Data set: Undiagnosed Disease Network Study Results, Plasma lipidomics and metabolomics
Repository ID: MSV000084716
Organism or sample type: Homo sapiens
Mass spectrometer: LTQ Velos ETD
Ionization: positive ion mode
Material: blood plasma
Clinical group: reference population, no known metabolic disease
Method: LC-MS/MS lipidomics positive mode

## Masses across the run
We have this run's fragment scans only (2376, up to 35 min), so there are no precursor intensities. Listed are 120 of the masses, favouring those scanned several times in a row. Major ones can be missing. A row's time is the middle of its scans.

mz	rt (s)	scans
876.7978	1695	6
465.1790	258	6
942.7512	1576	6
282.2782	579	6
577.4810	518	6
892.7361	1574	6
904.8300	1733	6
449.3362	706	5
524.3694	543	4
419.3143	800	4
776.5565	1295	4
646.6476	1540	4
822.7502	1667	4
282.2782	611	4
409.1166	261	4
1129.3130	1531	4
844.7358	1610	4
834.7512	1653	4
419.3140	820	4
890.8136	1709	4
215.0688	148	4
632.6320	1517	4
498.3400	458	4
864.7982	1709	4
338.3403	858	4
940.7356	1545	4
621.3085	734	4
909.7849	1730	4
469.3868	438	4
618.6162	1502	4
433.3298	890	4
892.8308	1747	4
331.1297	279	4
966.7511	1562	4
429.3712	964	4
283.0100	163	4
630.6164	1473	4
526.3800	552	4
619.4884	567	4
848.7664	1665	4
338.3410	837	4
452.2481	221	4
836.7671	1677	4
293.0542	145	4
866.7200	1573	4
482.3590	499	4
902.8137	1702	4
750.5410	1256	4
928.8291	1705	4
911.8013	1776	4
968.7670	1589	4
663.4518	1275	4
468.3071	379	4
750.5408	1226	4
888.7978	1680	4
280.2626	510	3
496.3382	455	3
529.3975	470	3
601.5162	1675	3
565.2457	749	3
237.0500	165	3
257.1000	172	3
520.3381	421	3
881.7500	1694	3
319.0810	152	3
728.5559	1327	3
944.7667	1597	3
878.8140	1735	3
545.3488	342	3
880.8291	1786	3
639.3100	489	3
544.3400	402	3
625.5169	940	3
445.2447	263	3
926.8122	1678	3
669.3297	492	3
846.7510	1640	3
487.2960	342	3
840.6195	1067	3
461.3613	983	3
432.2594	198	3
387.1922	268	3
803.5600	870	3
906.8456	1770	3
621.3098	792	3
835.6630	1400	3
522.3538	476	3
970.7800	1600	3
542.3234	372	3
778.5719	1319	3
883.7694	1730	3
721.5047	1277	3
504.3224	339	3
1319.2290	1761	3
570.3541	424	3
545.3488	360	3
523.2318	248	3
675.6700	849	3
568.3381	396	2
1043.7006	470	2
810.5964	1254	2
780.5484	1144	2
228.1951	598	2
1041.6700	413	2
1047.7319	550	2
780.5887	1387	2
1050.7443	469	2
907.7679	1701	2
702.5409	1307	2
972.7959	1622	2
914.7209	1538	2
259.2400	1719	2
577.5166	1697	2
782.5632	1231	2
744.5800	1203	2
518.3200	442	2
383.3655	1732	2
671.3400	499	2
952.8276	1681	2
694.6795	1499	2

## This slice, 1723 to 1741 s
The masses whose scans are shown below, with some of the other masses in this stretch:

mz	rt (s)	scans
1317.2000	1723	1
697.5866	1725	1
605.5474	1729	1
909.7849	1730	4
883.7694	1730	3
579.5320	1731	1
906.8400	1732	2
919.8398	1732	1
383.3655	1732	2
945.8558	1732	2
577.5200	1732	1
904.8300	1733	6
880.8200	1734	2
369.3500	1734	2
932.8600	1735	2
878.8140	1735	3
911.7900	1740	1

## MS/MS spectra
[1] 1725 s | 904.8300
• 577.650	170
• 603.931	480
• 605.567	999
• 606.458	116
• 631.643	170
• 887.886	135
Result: Tentative composition C57H110NO6+.

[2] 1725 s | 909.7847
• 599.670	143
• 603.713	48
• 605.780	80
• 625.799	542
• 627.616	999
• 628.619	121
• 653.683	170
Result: Composition C57H106NaO6+; not identified further. This scan alone may not settle the call.

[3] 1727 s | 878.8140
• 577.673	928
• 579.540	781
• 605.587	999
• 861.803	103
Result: Tentative composition C55H108NO6+.

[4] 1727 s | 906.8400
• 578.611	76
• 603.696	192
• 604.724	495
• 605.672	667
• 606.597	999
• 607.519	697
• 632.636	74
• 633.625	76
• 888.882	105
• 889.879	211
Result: Tentative composition C57H110NO6+. The selected precursor is its M+2 isotope peak.

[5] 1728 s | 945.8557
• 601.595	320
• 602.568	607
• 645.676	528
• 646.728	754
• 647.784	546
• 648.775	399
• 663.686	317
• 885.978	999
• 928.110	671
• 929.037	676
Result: Tentative composition C59H113N2O6+. Another ion of the same compound would help confirm this.

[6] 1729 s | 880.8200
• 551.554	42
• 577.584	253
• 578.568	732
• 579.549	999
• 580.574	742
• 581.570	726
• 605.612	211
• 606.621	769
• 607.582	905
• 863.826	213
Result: Composition C55H108NO6+; not identified further. The selected precursor is its M+2 isotope peak.

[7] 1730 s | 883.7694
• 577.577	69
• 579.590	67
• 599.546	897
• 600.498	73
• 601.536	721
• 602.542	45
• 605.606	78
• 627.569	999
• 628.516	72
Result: Composition C55H104NaO6+; not identified further. This scan alone may not settle the call.

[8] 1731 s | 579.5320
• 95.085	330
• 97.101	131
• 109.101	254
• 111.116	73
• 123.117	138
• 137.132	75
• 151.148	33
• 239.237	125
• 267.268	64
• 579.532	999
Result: Tentative composition C37H71O4+.
Annotated peaks: m/z 579.532 precursor; m/z 267.268 C18H35O+; m/z 239.237 C16H31O+; m/z 151.148 C11H19+; m/z 137.132 C10H17+; m/z 123.117 C9H15+; m/z 111.116 C8H15+; m/z 109.101 C8H13+; m/z 97.101 C7H13+; m/z 95.085 C7H11+

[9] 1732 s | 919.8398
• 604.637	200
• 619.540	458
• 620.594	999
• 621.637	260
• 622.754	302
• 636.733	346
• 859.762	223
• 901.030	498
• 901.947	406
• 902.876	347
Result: Tentative composition C57H111N2O6+. Another ion of the same compound would help confirm this.

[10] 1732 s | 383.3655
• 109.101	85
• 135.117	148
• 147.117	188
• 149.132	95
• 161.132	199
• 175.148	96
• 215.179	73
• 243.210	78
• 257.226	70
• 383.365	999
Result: Composition C28H47+; not identified further.
Annotated peaks: m/z 383.365 precursor; m/z 257.226 C19H29+ (loss of C9H18); m/z 243.210 C18H27+ (loss of C10H20); m/z 215.179 C16H23+ (loss of C12H24); m/z 175.148 C13H19+; m/z 161.132 C12H17+; m/z 149.132 C11H17+; m/z 147.117 C11H15+; m/z 135.117 C10H15+; m/z 109.101 C8H13+

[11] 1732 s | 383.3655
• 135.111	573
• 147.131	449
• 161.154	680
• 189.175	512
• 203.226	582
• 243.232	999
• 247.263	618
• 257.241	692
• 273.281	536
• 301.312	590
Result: Composition C28H47+; not identified further. This scan alone may not settle the call. Much of the strong signal is not assigned to this ion.

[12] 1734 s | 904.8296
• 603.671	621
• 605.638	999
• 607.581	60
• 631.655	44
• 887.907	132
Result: Composition C57H110NO6+; not identified further. This scan alone may not settle the call. Much of the strong signal is not assigned to this ion.

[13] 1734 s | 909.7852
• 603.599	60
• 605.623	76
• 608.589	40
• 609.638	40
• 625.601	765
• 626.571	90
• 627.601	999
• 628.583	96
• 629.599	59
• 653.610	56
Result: C57H106NaO6+; most likely C57H106O6 as [M+Na]+. No structure assigned. This scan alone may not settle the call.
Annotated peaks: m/z 627.601 C41H80NaO2+; m/z 605.623 C41H81O2+

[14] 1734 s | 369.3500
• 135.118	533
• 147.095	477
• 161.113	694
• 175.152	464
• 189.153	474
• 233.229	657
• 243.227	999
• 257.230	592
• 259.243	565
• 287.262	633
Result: Tentative composition C27H45+. This scan alone may not settle the call. Much of the strong signal is not assigned to this ion.

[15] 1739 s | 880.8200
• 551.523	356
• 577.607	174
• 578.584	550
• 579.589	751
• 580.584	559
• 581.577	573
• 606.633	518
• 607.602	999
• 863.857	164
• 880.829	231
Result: Tentative composition C55H108NO6+. The selected precursor is its M+2 isotope peak.

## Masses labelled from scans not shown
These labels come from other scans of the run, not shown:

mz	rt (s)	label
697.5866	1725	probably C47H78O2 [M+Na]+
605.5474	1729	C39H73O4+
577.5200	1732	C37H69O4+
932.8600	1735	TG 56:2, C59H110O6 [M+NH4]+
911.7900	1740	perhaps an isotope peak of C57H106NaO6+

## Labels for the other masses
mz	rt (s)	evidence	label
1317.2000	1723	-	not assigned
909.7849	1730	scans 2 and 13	probably C57H106O6 [M+Na]+
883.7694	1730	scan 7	probably C55H104NaO6+
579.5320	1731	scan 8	tentatively C37H71O4+
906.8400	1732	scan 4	perhaps an isotope peak of C57H110NO6+
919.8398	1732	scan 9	tentatively C57H111N2O6+
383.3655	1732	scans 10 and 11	C28H47+
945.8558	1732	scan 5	tentatively C59H113N2O6+
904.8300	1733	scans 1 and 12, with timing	probably [M+NH4]+ of the molecule that gives 909.7849 (C57H106O6)
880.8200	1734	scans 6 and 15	perhaps an isotope peak of C55H108NO6+
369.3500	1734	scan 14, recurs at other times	tentatively C27H45+ (the spectrum may be mixed) (perhaps background, or a peak's tail)
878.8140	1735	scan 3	tentatively C55H108NO6+

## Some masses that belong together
- At 1730 s, 2 masses probably come from one molecule, C57H106O6: 909.7849 [M+Na]+ and 904.8300 [M+NH4]+.